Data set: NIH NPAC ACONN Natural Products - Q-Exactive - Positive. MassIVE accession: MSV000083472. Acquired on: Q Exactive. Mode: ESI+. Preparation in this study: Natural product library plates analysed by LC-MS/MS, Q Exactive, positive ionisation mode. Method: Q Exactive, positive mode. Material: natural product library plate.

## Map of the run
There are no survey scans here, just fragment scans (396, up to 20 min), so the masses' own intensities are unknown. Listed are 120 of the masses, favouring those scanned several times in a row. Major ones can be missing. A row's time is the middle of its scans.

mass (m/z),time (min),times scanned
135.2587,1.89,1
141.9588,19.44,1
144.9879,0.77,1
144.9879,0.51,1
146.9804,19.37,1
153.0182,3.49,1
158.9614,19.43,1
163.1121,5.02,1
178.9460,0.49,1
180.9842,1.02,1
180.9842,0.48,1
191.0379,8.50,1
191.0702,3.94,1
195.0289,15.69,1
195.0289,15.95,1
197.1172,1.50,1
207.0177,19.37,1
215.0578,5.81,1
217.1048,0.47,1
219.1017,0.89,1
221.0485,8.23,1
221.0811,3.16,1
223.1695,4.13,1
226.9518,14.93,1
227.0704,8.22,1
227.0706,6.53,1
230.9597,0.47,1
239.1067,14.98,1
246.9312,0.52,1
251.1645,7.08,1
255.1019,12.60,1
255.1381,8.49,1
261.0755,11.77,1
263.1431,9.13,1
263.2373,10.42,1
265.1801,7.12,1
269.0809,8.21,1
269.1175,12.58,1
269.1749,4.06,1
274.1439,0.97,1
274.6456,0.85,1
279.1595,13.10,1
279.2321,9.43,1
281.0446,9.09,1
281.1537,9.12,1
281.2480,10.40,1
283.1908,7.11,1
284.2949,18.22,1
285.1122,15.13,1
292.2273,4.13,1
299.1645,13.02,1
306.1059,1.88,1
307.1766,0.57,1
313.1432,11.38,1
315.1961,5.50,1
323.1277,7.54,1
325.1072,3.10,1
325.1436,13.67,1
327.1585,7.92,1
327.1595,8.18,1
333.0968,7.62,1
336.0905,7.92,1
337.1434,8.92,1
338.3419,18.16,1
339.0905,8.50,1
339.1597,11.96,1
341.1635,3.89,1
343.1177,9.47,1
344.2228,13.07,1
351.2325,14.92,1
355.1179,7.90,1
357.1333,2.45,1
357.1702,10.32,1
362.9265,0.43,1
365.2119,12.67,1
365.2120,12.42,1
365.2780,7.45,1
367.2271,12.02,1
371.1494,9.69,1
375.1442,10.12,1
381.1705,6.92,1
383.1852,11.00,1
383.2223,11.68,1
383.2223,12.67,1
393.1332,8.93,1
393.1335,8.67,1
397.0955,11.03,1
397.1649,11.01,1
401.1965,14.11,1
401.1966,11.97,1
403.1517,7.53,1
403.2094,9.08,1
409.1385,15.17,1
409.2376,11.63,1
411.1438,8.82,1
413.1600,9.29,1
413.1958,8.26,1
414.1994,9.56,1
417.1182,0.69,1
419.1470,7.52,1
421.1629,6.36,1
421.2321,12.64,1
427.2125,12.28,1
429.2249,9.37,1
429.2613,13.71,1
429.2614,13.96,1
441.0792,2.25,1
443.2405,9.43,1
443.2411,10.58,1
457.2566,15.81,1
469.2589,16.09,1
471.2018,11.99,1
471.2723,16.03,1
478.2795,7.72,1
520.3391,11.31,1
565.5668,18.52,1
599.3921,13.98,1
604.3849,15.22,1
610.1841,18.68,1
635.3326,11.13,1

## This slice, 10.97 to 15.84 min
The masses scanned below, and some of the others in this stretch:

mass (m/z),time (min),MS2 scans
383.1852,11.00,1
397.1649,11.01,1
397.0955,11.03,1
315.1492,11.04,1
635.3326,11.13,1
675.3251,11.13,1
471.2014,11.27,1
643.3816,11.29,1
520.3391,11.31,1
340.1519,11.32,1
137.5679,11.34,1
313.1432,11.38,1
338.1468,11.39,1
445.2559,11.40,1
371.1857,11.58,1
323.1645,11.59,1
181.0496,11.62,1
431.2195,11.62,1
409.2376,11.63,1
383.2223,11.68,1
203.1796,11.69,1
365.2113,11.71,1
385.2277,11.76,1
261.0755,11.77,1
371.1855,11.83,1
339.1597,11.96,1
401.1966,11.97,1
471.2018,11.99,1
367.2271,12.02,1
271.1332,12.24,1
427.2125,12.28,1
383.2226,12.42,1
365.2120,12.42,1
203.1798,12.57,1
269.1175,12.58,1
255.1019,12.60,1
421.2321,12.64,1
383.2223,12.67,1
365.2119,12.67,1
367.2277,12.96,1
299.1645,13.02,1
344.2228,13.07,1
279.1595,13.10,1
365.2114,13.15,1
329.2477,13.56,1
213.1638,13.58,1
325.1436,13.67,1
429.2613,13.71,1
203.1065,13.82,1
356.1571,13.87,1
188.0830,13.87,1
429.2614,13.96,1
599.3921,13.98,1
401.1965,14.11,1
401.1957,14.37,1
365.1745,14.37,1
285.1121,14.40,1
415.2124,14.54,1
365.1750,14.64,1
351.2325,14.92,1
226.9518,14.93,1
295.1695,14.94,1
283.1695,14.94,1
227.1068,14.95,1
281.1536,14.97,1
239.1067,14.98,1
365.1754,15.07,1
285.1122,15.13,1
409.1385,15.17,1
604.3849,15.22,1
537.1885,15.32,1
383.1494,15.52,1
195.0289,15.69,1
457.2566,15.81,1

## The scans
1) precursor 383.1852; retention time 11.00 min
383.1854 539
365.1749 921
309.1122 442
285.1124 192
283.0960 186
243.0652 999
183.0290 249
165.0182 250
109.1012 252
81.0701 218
Composition C23H27O5+; not identified further. Class: Benzene and substituted derivatives.
Assigned peaks:
81.0701 = C6H9+
109.1012 = C8H13+
165.0182 = C8H5O4+
183.0290 = C8H7O5+
243.0652 = C14H11O4+
283.0960 = C17H15O4+
285.1124 = C17H17O4+ (C6H10O lost)
309.1122 = C19H17O4+ (C4H10O lost)
365.1749 = C23H25O4+ (H2O lost)
383.1854 = C23H27O5+ precursor

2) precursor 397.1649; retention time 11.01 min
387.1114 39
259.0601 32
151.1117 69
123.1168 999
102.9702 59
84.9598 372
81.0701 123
By mass alone: 151.1117 C10H15O+, 123.1168 C9H15+, 81.0701 C6H9+. Formula: undetermined. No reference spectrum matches.

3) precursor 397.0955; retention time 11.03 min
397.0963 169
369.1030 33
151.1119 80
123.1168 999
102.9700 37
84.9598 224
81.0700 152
By mass alone: 151.1119 C10H15O+, 123.1168 C9H15+, 81.0700 C6H9+. Formula: undetermined. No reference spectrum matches.

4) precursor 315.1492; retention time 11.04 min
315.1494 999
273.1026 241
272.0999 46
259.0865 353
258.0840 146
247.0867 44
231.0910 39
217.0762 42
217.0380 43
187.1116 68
Ion C21H19N2O+, likely [M+H]+ of C21H18N2O; structure open.
Assigned peaks:
187.1116 = C13H15O+
217.0762 = C15H9N2+ (C6H10O lost)
231.0910 = C16H11N2+ (C5H8O lost)
247.0867 = C16H11N2O+ (C5H8 lost)
259.0865 = C17H11N2O+ (C4H8 lost)
273.1026 = C18H13N2O+ (C3H6 lost)
315.1494 = C21H19N2O+ precursor

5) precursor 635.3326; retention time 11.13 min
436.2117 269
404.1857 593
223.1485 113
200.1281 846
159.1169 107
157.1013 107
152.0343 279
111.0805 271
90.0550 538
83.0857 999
Composition C36H47N2O8+; not identified further. Class: Carboxylic acids and derivatives.
Assigned peaks:
83.0857 = C6H11+
90.0550 = C3H8NO2+
111.0805 = C7H11O+
152.0343 = C7H6NO3+
157.1013 = C12H13+
159.1169 = C12H15+
200.1281 = C10H18NO3+
223.1485 = C17H19+
404.1857 = C25H26NO4+
436.2117 = C26H30NO5+

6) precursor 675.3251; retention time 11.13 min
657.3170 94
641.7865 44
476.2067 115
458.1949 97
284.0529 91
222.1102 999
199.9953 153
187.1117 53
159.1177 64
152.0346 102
Best ion formula, uncertain: C36H48N2NaO9+.
Assigned peaks:
152.0346 = C7H6NO3+
159.1177 = C12H15+
187.1117 = C13H15O+
222.1102 = C10H17NNaO3+
284.0529 = C13H11NNaO5+
476.2067 = C28H30NO6+
657.3170 = C36H46N2NaO8+ (H2O lost)
Ranked candidates for C36H48N2O9 [M+Na]+:
13% Hydroxymycotrienin B, COC1C=CC=CC=CCC(O)C(C)C(OC(=O)C(C)NC(=O)C2CCCCC2)C(C)=CCCC2=C(O)C(=CC(=O)C2=O)NC(=O)C1
7% COC1C=CC=CC=CCC(OC(=O)C(C)NC(=O)C2CCCCC2)C(C)C(O)C(C)=CCCC2=C(O)C(=CC(=O)C2=O)NC(=O)C1
80% not listed

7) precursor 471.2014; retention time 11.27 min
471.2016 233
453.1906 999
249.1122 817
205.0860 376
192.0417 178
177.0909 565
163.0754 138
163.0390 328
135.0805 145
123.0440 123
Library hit: CCCCCc1cc2cc(O)cc(Oc3c(O)cc(O)c(C(=O)O)c3CCCCC)c2c(=O)o1; C26H30O8; [M+H]+. (Phenylpropanoids and polyketides > Isocoumarins and derivatives).
Assigned peaks:
123.0440 = C7H7O2+
135.0805 = C9H11O+
163.0390 = C9H7O3+
163.0754 = C10H11O2+
177.0909 = C11H13O2+
192.0417 = C10H8O4+•
205.0860 = C12H13O3+
249.1122 = C14H17O4+
453.1906 = C26H29O7+ (H2O lost)
471.2016 = C26H31O8+ precursor

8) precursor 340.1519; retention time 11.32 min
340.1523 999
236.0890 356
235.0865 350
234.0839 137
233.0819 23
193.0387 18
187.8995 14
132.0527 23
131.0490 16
Best ion formula, uncertain: C18H23NNaO4+.

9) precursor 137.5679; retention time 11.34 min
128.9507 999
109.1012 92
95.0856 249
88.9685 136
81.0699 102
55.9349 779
Formula: undetermined. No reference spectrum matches.

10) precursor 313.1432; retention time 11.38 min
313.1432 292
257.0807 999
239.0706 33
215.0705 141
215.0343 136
Ion C19H21O4+, likely [M+H]+ of C19H20O4; structure open.
Assigned peaks:
215.0343 = C12H7O4+ (C7H14 lost)
215.0705 = C13H11O3+ (C6H10O lost)
257.0807 = C15H13O4+ (C4H8 lost)
313.1432 = C19H21O4+ precursor

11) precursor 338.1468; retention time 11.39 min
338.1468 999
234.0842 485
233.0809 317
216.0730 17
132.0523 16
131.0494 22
Best ion formula, uncertain: C21H21O4+. What was isolated is the M+1 isotope of that ion.

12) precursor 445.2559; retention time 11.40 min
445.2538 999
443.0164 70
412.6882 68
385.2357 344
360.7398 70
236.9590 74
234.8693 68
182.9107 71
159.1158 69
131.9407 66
Best ion formula, uncertain: C24H38NaO6+.

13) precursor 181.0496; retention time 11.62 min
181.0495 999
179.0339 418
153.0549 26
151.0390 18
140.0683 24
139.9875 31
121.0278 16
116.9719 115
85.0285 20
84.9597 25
Ion C9H9O4+, likely [M+H]+ of C9H8O4; structure open.

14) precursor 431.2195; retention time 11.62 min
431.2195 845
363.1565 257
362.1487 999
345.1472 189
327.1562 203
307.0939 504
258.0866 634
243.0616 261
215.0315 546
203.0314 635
Best ion formula, uncertain: C26H32NaO4+. This ion alone may not settle the call.
Assigned peaks:
203.0314 = C9H8NaO4+
215.0315 = C10H8NaO4+
258.0866 = C13H15NaO4+•
307.0939 = C17H16NaO4+
327.1562 = C18H24NaO4+
362.1487 = C21H23NaO4+•
363.1565 = C21H24NaO4+ (C5H8 lost)
431.2195 = C26H32NaO4+ precursor

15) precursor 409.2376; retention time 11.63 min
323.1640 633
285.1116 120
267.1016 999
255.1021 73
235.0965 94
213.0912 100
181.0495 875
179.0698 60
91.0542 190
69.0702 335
Best ion formula, uncertain: C26H33O4+.
Assigned peaks:
69.0702 = C5H9+
91.0542 = C7H7+
179.0698 = C10H11O3+
181.0495 = C9H9O4+
213.0912 = C14H13O2+
235.0965 = C13H15O4+
255.1021 = C16H15O3+
267.1016 = C17H15O3+
285.1116 = C17H17O4+
323.1640 = C21H23O3+ (C5H10O lost)
Ranked candidates for C26H32O4 [M+H]+:
18% COc1cc(CCc2ccccc2)c(C(=O)O)c(O)c1CC=C(C)CCC=C(C)C
3% CC(C)=CCCC(C)=CCc1c(O)cc(CCCc2ccccc2)c(C(=O)O)c1O (in silico)
79% not listed

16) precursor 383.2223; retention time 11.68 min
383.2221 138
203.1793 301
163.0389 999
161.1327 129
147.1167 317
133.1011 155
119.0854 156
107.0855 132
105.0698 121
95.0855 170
Putatively 7-[(6-hydroxy-5,5,8a-trimethyl-2-methylidene-3,4,4a,6,7,8-hexahydro-1H-naphthalen-1-yl)methoxy]chromen-2-one (C24H30O4, [M+H]+): C=C1CCC2C(C)(C)C(O)CCC2(C)C1COc1ccc2ccc(=O)oc2c1. Belongs to Phenylpropanoids and polyketides / Coumarins and derivatives.
Assigned peaks:
95.0855 = C7H11+
107.0855 = C8H11+
119.0854 = C9H11+
133.1011 = C10H13+
147.1167 = C11H15+
161.1327 = C12H17+
163.0389 = C9H7O3+
203.1793 = C15H23+
383.2221 = C24H31O4+ precursor

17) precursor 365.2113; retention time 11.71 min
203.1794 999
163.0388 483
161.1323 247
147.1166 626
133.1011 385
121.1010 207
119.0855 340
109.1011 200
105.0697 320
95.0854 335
Comes out with scan 16, and the two masses fit one molecule, C24H30O4, as [M+H]+ there and [M+H-H2O]+ here. The ion is then C24H29O3+.
Assigned peaks:
95.0854 = C7H11+
105.0697 = C8H9+
109.1011 = C8H13+
119.0855 = C9H11+
121.1010 = C9H13+
133.1011 = C10H13+
147.1166 = C11H15+
161.1323 = C12H17+
163.0388 = C9H7O3+
203.1794 = C15H23+

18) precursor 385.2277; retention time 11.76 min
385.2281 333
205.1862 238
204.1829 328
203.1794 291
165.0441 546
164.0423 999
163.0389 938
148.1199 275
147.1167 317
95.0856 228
By mass alone: 147.1167 C11H15+, 95.0856 C7H11+. Formula: undetermined. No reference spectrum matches.

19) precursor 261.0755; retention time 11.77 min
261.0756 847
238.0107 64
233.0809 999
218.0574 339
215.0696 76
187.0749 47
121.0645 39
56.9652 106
Composition C14H13O5+; not identified further.
Assigned peaks:
187.0749 = C12H11O2+ (C2H2O3 lost)
215.0696 = C13H11O3+ (CH2O2 lost)
218.0574 = C12H10O4+•
233.0809 = C13H13O4+ (CO lost)
261.0756 = C14H13O5+ precursor

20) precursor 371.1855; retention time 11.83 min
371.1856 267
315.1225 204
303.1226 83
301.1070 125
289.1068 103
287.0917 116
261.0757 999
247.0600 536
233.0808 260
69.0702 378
Neutral formula C22H26O5 ([M+H]+); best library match Furaquinocin C, SMILES COC1=C(C)C(=O)c2c(cc(O)c3c2OC(C)C3(C)CCC=C(C)C)C1=O. Isomers are not excluded. Belongs to Naphthofurans.
Assigned peaks:
69.0702 = C5H9+
233.0808 = C13H13O4+
247.0600 = C13H11O5+
261.0757 = C14H13O5+
287.0917 = C16H15O5+ (C6H12 lost)
289.1068 = C16H17O5+ (C6H10 lost)
301.1070 = C17H17O5+ (C5H10 lost)
303.1226 = C17H19O5+ (C5H8 lost)
315.1225 = C18H19O5+ (C4H8 lost)
371.1856 = C22H27O5+ precursor

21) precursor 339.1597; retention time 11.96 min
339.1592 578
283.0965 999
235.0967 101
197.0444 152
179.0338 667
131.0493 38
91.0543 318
Composition C21H23O4+; not identified further.
Assigned peaks:
91.0543 = C7H7+
179.0338 = C9H7O4+
235.0967 = C13H15O4+
283.0965 = C17H15O4+ (C4H8 lost)
339.1592 = C21H23O4+ precursor

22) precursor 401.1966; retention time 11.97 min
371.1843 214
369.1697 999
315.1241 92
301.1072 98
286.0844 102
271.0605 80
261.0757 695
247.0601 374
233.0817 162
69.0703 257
Best ion formula, uncertain: C23H29O6+.
Assigned peaks:
69.0703 = C5H9+
233.0817 = C13H13O4+
247.0601 = C13H11O5+
261.0757 = C14H13O5+
271.0605 = C15H11O5+
286.0844 = C16H14O5+•
301.1072 = C17H17O5+
369.1697 = C22H25O5+ (CH4O lost)
371.1843 = C22H27O5+ (CH2O lost)

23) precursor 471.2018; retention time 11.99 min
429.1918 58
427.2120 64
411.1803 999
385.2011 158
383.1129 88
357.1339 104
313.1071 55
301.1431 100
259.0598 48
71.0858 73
[M+H]+ of Physodic acid (C26H30O8); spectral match. CCCCCC(=O)Cc1cc(O)cc2c1C(=O)Oc1cc(O)c(C(=O)O)c(CCCCC)c1O2. (Depsides and depsidones).
Assigned peaks:
71.0858 = C5H11+
259.0598 = C14H11O5+
301.1431 = C18H21O4+
313.1071 = C18H17O5+
357.1339 = C20H21O6+
383.1129 = C21H19O7+ (C5H12O lost)
385.2011 = C23H29O5+ (C3H2O3 lost)
411.1803 = C24H27O6+ (C2H4O2 lost)
427.2120 = C25H31O6+ (CO2 lost)

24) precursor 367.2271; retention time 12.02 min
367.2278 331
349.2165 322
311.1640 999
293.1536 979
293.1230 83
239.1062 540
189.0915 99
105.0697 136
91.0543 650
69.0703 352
Composition C24H31O3+; not identified further. Class: Stilbenes.
Assigned peaks:
69.0703 = C5H9+
91.0543 = C7H7+
105.0697 = C8H9+
189.0915 = C12H13O2+
239.1062 = C16H15O2+
293.1536 = C20H21O2+ (C4H10O lost)
311.1640 = C20H23O3+ (C4H8 lost)
349.2165 = C24H29O2+ (H2O lost)
367.2278 = C24H31O3+ precursor

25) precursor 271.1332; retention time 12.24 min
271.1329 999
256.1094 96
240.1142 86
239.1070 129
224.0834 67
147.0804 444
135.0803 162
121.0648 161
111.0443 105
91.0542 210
Neutral formula C17H18O3 ([M+H]+); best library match E-Resveratrol trimethyl ether, SMILES COc1ccc(C=Cc2cc(OC)cc(OC)c2)cc1. Class: Stilbenes.
Assigned peaks:
91.0542 = C7H7+ benzyl/tropylium
111.0443 = C6H7O2+
121.0648 = C8H9O+
135.0803 = C9H11O+
147.0804 = C10H11O+
224.0834 = C15H12O2+•
239.1070 = C16H15O2+ (CH4O lost)
240.1142 = C16H16O2+•
256.1094 = C16H16O3+•
271.1329 = C17H19O3+ precursor

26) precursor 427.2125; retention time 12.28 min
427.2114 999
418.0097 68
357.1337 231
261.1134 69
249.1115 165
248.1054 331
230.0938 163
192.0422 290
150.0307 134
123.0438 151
[M+H]+ of C25H30O6, probably CCCCCc1cc2cc(O)cc(Oc3c(O)cc(O)cc3CCCCC)c2c(=O)o1. Class: Isocoumarins and derivatives.
Assigned peaks:
123.0438 = C7H7O2+
150.0307 = C8H6O3+•
192.0422 = C10H8O4+•
230.0938 = C14H14O3+•
357.1337 = C20H21O6+ (C5H10 lost)
427.2114 = C25H31O6+ precursor
Ranked candidates for C25H30O6 [M+H]+:
74% CCCCCc1cc2cc(O)cc(Oc3c(O)cc(O)cc3CCCCC)c2c(=O)o1
26% not listed

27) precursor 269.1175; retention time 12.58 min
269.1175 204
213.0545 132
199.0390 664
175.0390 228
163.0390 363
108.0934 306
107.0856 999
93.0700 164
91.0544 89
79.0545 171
Composition C17H17O3+; not identified further. Class: Coumarins and derivatives.
Assigned peaks:
79.0545 = C6H7+
91.0544 = C7H7+
93.0700 = C7H9+
107.0856 = C8H11+
163.0390 = C9H7O3+
175.0390 = C10H7O3+ (C7H10 lost)
199.0390 = C12H7O3+ (C5H10 lost)
213.0545 = C13H9O3+ (C4H8 lost)
269.1175 = C17H17O3+ precursor

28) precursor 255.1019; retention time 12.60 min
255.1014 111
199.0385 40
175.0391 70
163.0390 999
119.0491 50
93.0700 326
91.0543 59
Composition C16H15O3+; not identified further. Class: Coumarins and derivatives.
Assigned peaks:
91.0543 = C7H7+
93.0700 = C7H9+
119.0491 = C8H7O+
163.0390 = C9H7O3+ (C7H8 lost)
175.0391 = C10H7O3+ (C6H8 lost)
255.1014 = C16H15O3+ precursor
Ranked candidates for C16H14O3 [M+H]+:
7% 7-[(3E,5Z)-hepta-1,3,5-trien-3-yl]oxychromen-2-one, C=CC(=CC=CC)Oc1ccc2ccc(=O)oc2c1
3% O=c1ccc2ccc(OCC3=CCCC=C3)cc2o1 (in silico)
90% not listed

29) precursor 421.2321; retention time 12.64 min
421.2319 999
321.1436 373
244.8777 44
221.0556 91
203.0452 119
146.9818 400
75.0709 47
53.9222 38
Ion C18H39NaO7P+, likely [M+Na]+ of C18H39O7P; structure open. Class: Organic phosphoric acids and derivatives.
Assigned peaks:
146.9818 = C2H5NaO4P+
203.0452 = C6H13NaO4P+
221.0556 = C6H15NaO5P+
321.1436 = C12H27NaO6P+
421.2319 = C18H39NaO7P+ precursor
Ranked candidates for C18H39O7P [M+Na]+:
17% Tri(butoxyethyl)phosphate, CCCCOCCOP(=O)(OCCOCCCC)OCCOCCCC
83% not listed

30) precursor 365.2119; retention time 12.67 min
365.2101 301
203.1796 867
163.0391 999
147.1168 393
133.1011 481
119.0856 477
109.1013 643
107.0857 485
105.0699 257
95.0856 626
[M+H-H2O]+ of 7-[(6-hydroxy-5,5,8a-trimethyl-2-methylidene-3,4,4a,6,7,8-hexahydro-1H-naphthalen-1-yl)methoxy]chromen-2-one (C24H30O4); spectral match. C=C1CCC2C(C)(C)C(O)CCC2(C)C1COc1ccc2ccc(=O)oc2c1. Belongs to Coumarins and derivatives.
Assigned peaks:
95.0856 = C7H11+
105.0699 = C8H9+
107.0857 = C8H11+
109.1013 = C8H13+
119.0856 = C9H11+
133.1011 = C10H13+
147.1168 = C11H15+
163.0391 = C9H7O3+
203.1796 = C15H23+
365.2101 = C24H29O3+ precursor

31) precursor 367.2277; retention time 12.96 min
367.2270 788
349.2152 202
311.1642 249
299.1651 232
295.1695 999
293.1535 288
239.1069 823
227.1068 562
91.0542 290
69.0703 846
Composition C24H31O3+; not identified further. Class: Stilbenes.
Assigned peaks:
69.0703 = C5H9+
91.0542 = C7H7+
227.1068 = C15H15O2+
239.1069 = C16H15O2+
293.1535 = C20H21O2+ (C4H10O lost)
295.1695 = C20H23O2+ (C4H8O lost)
299.1651 = C19H23O3+ (C5H8 lost)
311.1642 = C20H23O3+ (C4H8 lost)
349.2152 = C24H29O2+ (H2O lost)
367.2270 = C24H31O3+ precursor

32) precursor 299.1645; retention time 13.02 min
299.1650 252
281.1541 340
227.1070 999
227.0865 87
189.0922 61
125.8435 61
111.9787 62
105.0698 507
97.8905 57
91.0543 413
Composition C19H23O3+; not identified further. Class: Stilbenes.
Assigned peaks:
91.0543 = C7H7+
105.0698 = C8H9+
227.1070 = C15H15O2+ (C4H8O lost)
281.1541 = C19H21O2+ (H2O lost)
299.1650 = C19H23O3+ precursor

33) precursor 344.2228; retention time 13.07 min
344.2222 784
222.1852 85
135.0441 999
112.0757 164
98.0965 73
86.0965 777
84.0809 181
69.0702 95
C21H29NO3, seen as [M+H]+. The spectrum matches Piperolein B, O=C(CCCCCCC=Cc1ccc2c(c1)OCO2)N1CCCCC1 (MSI level 2). Isomers are not excluded. (Benzodioxoles).
Assigned peaks:
69.0702 = C5H9+
84.0809 = C5H10N+ tetrahydropyridinium (piperidine type)
86.0965 = C5H12N+
98.0965 = C6H12N+
112.0757 = C6H10NO+
135.0441 = C8H7O2+
222.1852 = C14H24NO+
344.2222 = C21H30NO3+ precursor

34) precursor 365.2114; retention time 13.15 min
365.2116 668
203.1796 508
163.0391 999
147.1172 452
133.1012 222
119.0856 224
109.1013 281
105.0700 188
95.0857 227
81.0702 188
Composition C24H29O3+; not identified further. Class: Coumarins and derivatives.
Assigned peaks:
81.0702 = C6H9+
95.0857 = C7H11+
105.0700 = C8H9+
109.1013 = C8H13+
119.0856 = C9H11+
133.1012 = C10H13+
147.1172 = C11H15+
163.0391 = C9H7O3+
203.1796 = C15H23+
365.2116 = C24H29O3+ precursor

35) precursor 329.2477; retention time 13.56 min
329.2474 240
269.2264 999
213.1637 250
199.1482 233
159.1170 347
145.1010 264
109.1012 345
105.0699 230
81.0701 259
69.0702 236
Composition C22H33O2+; not identified further.
Assigned peaks:
69.0702 = C5H9+
81.0701 = C6H9+
105.0699 = C8H9+
109.1012 = C8H13+
145.1010 = C11H13+
159.1170 = C12H15+
199.1482 = C15H19+
213.1637 = C16H21+
269.2264 = C20H29+ (C2H4O2 lost)
329.2474 = C22H33O2+ precursor

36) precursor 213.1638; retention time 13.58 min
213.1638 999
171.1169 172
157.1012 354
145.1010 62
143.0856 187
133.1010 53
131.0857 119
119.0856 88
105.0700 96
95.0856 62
Composition C16H21+; not identified further.
Assigned peaks:
95.0856 = C7H11+
105.0700 = C8H9+
119.0856 = C9H11+ (C7H10 lost)
131.0857 = C10H11+ (C6H10 lost)
133.1010 = C10H13+ (C6H8 lost)
143.0856 = C11H11+ (C5H10 lost)
145.1010 = C11H13+ (C5H8 lost)
157.1012 = C12H13+ (C4H8 lost)
171.1169 = C13H15+ (C3H6 lost)
213.1638 = C16H21+ precursor

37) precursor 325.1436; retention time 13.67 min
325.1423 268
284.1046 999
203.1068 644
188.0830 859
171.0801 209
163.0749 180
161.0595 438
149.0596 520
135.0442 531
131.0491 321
Composition C20H21O4+; not identified further.
Assigned peaks:
131.0491 = C9H7O+
135.0442 = C8H7O2+
149.0596 = C9H9O2+
161.0595 = C10H9O2+
163.0749 = C10H11O2+
171.0801 = C12H11O+
188.0830 = C12H12O2+•
203.1068 = C13H15O2+
284.1046 = C17H16O4+•
325.1423 = C20H21O4+ precursor

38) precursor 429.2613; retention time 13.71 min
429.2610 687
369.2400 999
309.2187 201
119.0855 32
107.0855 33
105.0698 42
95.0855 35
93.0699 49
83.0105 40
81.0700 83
Ion C24H38NaO5+, likely [M+Na]+ of C24H38O5; structure open. Class: Prenol lipids.
Assigned peaks:
81.0700 = C6H9+
93.0699 = C7H9+
105.0698 = C8H9+
309.2187 = C20H30NaO+
369.2400 = C22H34NaO3+ (C2H4O2 lost)
429.2610 = C24H38NaO5+ precursor

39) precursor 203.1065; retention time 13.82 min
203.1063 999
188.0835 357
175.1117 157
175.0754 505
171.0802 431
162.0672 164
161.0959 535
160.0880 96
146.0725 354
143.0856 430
Composition C13H15O2+; not identified further.
Assigned peaks:
143.0856 = C11H11+ (C2H4O2 lost)
146.0725 = C10H10O+•
160.0880 = C11H12O+•
161.0959 = C11H13O+ (C2H2O lost)
162.0672 = C10H10O2+•
171.0802 = C12H11O+ (CH4O lost)
175.0754 = C11H11O2+ (C2H4 lost)
175.1117 = C12H15O+ (CO lost)
188.0835 = C12H12O2+•
203.1063 = C13H15O2+ precursor

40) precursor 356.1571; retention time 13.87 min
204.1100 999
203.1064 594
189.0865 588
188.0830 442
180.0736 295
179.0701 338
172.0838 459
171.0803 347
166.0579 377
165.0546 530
Formula: undetermined. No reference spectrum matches.

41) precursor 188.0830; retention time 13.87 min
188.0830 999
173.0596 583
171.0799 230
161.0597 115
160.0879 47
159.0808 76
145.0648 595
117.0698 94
Reads as calcium adduct ion (CaC6H16N2O2+).

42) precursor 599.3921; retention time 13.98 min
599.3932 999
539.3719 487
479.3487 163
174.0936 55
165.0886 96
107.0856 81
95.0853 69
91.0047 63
Composition C34H56NaO7+; not identified further.
Assigned peaks:
95.0853 = C7H11+
107.0856 = C8H11+
165.0886 = C8H14NaO2+
479.3487 = C30H48NaO3+
599.3932 = C34H56NaO7+ precursor
Ranked candidates for C34H56O7 [M+Na]+:
22% CC(=O)OC1CC2C(C)(CCC2(O)C2(C)CCC(C(C)(C)O)O2)C2(C)CCC3C(C)(C)C(OC(C)=O)CCC3(C)C12
11% C=C1CCC2OC(C)(C)C(O)CCC2(C)C1CCC1C(C)(OC(C)=O)CCC2OC(C)(C)C(OC(C)=O)CCC21C
9% 1,3-Diacetyl-24-epi-polacandrin, CC(=O)OC1CC(OC(C)=O)C2(C)C(CCC3(C)C2CC(O)C2C(C4(C)CCC(C(C)(C)O)O4)CCC23C)C1(C)C
3% CC(=O)OC1CC2C3(C)CCC(OC(C)=O)C(C)(C)C3CCC2(C)C2(C)C(O)CC(C3(C)CCC(C(C)(C)O)O3)C12 (in silico)
55% not listed

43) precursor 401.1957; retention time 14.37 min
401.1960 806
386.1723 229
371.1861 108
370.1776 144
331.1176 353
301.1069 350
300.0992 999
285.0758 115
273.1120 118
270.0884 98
Putatively Schisandrin B (C23H28O6, [M+H]+): COc1cc2c(c(OC)c1OC)-c1c(cc3c(c1OC)OCO3)CC(C)C(C)C2. Belongs to Phenylpropanoids and polyketides / Tannins.
Assigned peaks:
273.1120 = C16H17O4+
285.0758 = C16H13O5+
300.0992 = C17H16O5+•
301.1069 = C17H17O5+
331.1176 = C18H19O6+ (C5H10 lost)
370.1776 = C22H26O5+•
371.1861 = C22H27O5+ (CH2O lost)
386.1723 = C22H26O6+•
401.1960 = C23H29O6+ precursor

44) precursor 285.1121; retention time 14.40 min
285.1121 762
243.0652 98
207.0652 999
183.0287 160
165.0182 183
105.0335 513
Ion C17H17O4+, likely [M+H]+ of C17H16O4; structure open. Class: Benzene and substituted derivatives.
Assigned peaks:
105.0335 = C7H5O+
165.0182 = C8H5O4+
207.0652 = C11H11O4+ (C6H6 lost)
243.0652 = C14H11O4+ (C3H6 lost)
285.1121 = C17H17O4+ precursor

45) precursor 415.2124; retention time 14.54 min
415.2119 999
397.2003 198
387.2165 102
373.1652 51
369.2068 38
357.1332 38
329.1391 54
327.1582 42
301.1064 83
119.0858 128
Composition C24H31O6+; not identified further. Class: Benzopyrans.
Assigned peaks:
119.0858 = C9H11+
301.1064 = C17H17O5+
327.1582 = C20H23O4+ (C4H8O2 lost)
329.1391 = C19H21O5+ (C5H10O lost)
357.1332 = C20H21O6+ (C4H10 lost)
369.2068 = C23H29O4+ (CH2O2 lost)
373.1652 = C21H25O6+ (C3H6 lost)
387.2165 = C23H31O5+ (CO lost)
397.2003 = C24H29O5+ (H2O lost)
415.2119 = C24H31O6+ precursor

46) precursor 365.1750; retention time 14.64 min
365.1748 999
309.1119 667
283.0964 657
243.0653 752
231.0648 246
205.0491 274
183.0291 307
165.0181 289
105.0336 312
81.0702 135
Putatively Clusiacyclol A (C23H24O4, [M+H]+): C12c3c(cc(O)c(C(=O)c4ccccc4)c3O)OC3(C)CCC(C13)C2(C)C Regioisomers cannot be ruled out by MS2. Belongs to Benzene and substituted derivatives.
Assigned peaks:
81.0702 = C6H9+
105.0336 = C7H5O+ benzoyl
165.0181 = C8H5O4+
205.0491 = C11H9O4+
231.0648 = C13H11O4+
243.0653 = C14H11O4+
283.0964 = C17H15O4+ (C6H10 lost)
309.1119 = C19H17O4+ (C4H8 lost)
365.1748 = C23H25O4+ precursor

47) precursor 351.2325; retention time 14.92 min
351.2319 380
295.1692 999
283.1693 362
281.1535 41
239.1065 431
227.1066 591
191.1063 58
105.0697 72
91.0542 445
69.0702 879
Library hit: 2,4-bis(3-methylbut-2-enyl)-5-(2-phenylethyl)benzene-1,3-diol; C24H30O2; [M+H]+; CC(C)=CCc1c(O)cc(CCc2ccccc2)c(CC=C(C)C)c1O. Compound class: Stilbenes.
Assigned peaks:
69.0702 = C5H9+
91.0542 = C7H7+ benzyl/tropylium
105.0697 = C8H9+
191.1063 = C12H15O2+
227.1066 = C15H15O2+
239.1065 = C16H15O2+
281.1535 = C19H21O2+ (C5H10 lost)
283.1693 = C19H23O2+ (C5H8 lost)
295.1692 = C20H23O2+ (C4H8 lost)
351.2319 = C24H31O2+ precursor

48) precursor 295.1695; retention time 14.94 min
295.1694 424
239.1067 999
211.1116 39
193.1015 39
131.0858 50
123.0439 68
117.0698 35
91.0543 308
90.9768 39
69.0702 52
Composition C20H23O2+; not identified further.
Assigned peaks:
69.0702 = C5H9+
91.0543 = C7H7+
123.0439 = C7H7O2+
131.0858 = C10H11+
239.1067 = C16H15O2+ (C4H8 lost)
295.1694 = C20H23O2+ precursor

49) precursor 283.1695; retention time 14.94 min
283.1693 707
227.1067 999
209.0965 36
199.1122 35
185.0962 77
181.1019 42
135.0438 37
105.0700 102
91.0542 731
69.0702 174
Composition C19H23O2+; not identified further. Class: Stilbenes.
Assigned peaks:
69.0702 = C5H9+
91.0542 = C7H7+
105.0700 = C8H9+
181.1019 = C14H13+
185.0962 = C13H13O+ (C6H10O lost)
227.1067 = C15H15O2+ (C4H8 lost)
283.1693 = C19H23O2+ precursor

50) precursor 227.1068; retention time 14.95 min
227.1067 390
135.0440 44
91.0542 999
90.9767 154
Best ion formula, uncertain: C15H15O2+.
Assigned peaks:
91.0542 = C7H7+
135.0440 = C8H7O2+ (C7H8 lost)
227.1067 = C15H15O2+ precursor

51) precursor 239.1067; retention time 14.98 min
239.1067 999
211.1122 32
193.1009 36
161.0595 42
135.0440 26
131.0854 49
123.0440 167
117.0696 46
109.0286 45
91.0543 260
Composition C16H15O2+; not identified further.
Assigned peaks:
91.0543 = C7H7+
109.0286 = C6H5O2+
117.0696 = C9H9+
123.0440 = C7H7O2+
131.0854 = C10H11+
135.0440 = C8H7O2+
161.0595 = C10H9O2+ (C6H6 lost)
193.1009 = C15H13+ (CH2O2 lost)
211.1122 = C15H15O+ (CO lost)
239.1067 = C16H15O2+ precursor

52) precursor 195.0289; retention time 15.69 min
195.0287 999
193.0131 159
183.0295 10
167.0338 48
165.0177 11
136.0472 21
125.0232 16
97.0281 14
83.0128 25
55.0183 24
Composition C9H7O5+; not identified further.

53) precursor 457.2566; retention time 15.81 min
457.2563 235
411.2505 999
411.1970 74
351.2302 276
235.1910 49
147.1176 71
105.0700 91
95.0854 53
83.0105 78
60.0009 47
Ion C25H38NaO6+, likely [M+Na]+ of C25H38O6; structure open. Class: Steroids and steroid derivatives.
Assigned peaks:
83.0105 = C2H4NaO2+
95.0854 = C7H11+
105.0700 = C8H9+
147.1176 = C11H15+
235.1910 = C12H27O4+
351.2302 = C22H32NaO2+
411.2505 = C24H36NaO4+ (CH2O2 lost)
457.2563 = C25H38NaO6+ precursor
Ranked candidates for C25H38O6 [M+Na]+:
15% CC12CCC3C(C(OC=O)CC4CC(OC=O)CCC43C)C1CCC2CCCC(=O)O
85% not listed

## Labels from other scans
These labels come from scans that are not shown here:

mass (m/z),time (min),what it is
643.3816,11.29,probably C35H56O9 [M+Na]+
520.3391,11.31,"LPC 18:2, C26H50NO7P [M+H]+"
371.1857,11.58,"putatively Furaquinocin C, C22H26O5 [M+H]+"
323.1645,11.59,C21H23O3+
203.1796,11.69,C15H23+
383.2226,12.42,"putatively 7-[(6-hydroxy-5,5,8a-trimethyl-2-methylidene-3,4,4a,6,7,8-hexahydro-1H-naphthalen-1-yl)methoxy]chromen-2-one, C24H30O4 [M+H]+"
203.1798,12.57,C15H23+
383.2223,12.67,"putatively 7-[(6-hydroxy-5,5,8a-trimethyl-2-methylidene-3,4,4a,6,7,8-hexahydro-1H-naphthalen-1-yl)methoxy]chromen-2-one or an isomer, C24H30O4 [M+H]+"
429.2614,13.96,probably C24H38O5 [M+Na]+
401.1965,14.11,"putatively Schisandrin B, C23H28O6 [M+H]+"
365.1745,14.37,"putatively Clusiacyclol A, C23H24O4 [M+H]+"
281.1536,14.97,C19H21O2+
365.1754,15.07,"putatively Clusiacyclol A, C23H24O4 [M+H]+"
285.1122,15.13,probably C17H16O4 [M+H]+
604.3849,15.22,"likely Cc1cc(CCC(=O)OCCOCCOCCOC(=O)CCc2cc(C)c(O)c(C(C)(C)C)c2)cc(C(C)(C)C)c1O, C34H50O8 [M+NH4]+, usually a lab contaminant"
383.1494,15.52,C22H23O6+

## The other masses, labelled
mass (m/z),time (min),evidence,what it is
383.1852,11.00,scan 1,C23H27O5+
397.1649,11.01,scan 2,unknown
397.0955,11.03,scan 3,unknown
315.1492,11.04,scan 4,probably C21H18N2O [M+H]+
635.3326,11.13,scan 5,C36H47N2O8+
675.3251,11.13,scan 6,tentatively C36H48N2NaO9+
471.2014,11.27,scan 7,"putatively CCCCCc1cc2cc(O)cc(Oc3c(O)cc(O)c(C(=O)O)c3CCCCC)c2c(=O)o1, C26H30O8 [M+H]+"
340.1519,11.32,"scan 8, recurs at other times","tentatively C18H23NNaO4+ (perhaps background, or a peak's tail)"
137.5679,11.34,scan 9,unknown
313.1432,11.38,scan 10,probably C19H20O4 [M+H]+
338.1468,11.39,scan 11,perhaps an isotope peak of C21H21O4+
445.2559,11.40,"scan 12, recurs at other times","tentatively C24H38NaO6+ (perhaps background, or a peak's tail)"
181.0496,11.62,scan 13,probably C9H8O4 [M+H]+
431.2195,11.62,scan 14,tentatively C26H32NaO4+
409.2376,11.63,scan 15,tentatively C26H33O4+
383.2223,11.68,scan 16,"putatively 7-[(6-hydroxy-5,5,8a-trimethyl-2-methylidene-3,4,4a,6,7,8-hexahydro-1H-naphthalen-1-yl)methoxy]chromen-2-one, C24H30O4 [M+H]+"
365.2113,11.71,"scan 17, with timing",probably [M+H-H2O]+ of the molecule that gives 383.2223 (C24H30O4)
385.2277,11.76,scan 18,unknown
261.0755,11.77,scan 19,C14H13O5+
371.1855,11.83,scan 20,"putatively Furaquinocin C, C22H26O5 [M+H]+"
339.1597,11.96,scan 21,C21H23O4+
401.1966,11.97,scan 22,tentatively C23H29O6+
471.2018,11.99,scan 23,"putatively Physodic acid, C26H30O8 [M+H]+"
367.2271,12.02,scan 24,C24H31O3+
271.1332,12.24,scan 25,"putatively E-Resveratrol trimethyl ether, C17H18O3 [M+H]+"
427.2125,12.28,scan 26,"likely CCCCCc1cc2cc(O)cc(Oc3c(O)cc(O)cc3CCCCC)c2c(=O)o1, C25H30O6 [M+H]+"
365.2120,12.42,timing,probably [M+H-H2O]+ of the molecule that gives 383.2226 (C24H30O4)
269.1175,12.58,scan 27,C17H17O3+
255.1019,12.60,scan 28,C16H15O3+
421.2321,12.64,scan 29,probably C18H39O7P [M+Na]+
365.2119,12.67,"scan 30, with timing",probably [M+H-H2O]+ of the molecule that gives 383.2223 (C24H30O4)
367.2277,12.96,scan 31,C24H31O3+
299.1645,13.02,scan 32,C19H23O3+
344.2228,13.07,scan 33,"putatively Piperolein B, C21H29NO3 [M+H]+"
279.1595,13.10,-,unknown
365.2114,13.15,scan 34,C24H29O3+
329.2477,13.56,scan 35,C22H33O2+
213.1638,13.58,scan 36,C16H21+
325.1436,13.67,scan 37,C20H21O4+
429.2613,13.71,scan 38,probably C24H38O5 [M+Na]+
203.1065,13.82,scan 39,C13H15O2+
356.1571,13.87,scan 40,unknown
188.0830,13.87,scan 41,probably a calcium adduct ion
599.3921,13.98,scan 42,C34H56NaO7+
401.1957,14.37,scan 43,"putatively Schisandrin B, C23H28O6 [M+H]+"
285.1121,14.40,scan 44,probably C17H16O4 [M+H]+
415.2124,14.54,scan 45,C24H31O6+
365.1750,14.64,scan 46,"putatively Clusiacyclol A, C23H24O4 [M+H]+"
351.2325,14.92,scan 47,"putatively 2,4-bis(3-methylbut-2-enyl)-5-(2-phenylethyl)benzene-1,3-diol, C24H30O2 [M+H]+"
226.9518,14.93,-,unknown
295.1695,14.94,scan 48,C20H23O2+
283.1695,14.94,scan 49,C19H23O2+
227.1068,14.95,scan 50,tentatively C15H15O2+
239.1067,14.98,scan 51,C16H15O2+
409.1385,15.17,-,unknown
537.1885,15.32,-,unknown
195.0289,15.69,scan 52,probably C9H7O5+
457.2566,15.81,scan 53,probably C25H38O6 [M+Na]+

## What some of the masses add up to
- At 11.68 min, 2 masses probably come from one molecule, putatively 7-[(6-hydroxy-5,5,8a-trimethyl-2-methylidene-3,4,4a,6,7,8-hexahydro-1H-naphthalen-1-yl)methoxy]chromen-2-one (C24H30O4): 383.2223 [M+H]+ and 365.2113 [M+H-H2O]+.
- At 12.42 min, 2 masses probably come from one molecule, putatively 7-[(6-hydroxy-5,5,8a-trimethyl-2-methylidene-3,4,4a,6,7,8-hexahydro-1H-naphthalen-1-yl)methoxy]chromen-2-one (C24H30O4): 383.2226 [M+H]+ and 365.2120 [M+H-H2O]+.
- At 12.67 min, 2 masses probably come from one molecule, putatively 7-[(6-hydroxy-5,5,8a-trimethyl-2-methylidene-3,4,4a,6,7,8-hexahydro-1H-naphthalen-1-yl)methoxy]chromen-2-one or an isomer (C24H30O4): 383.2223 [M+H]+ and 365.2119 [M+H-H2O]+.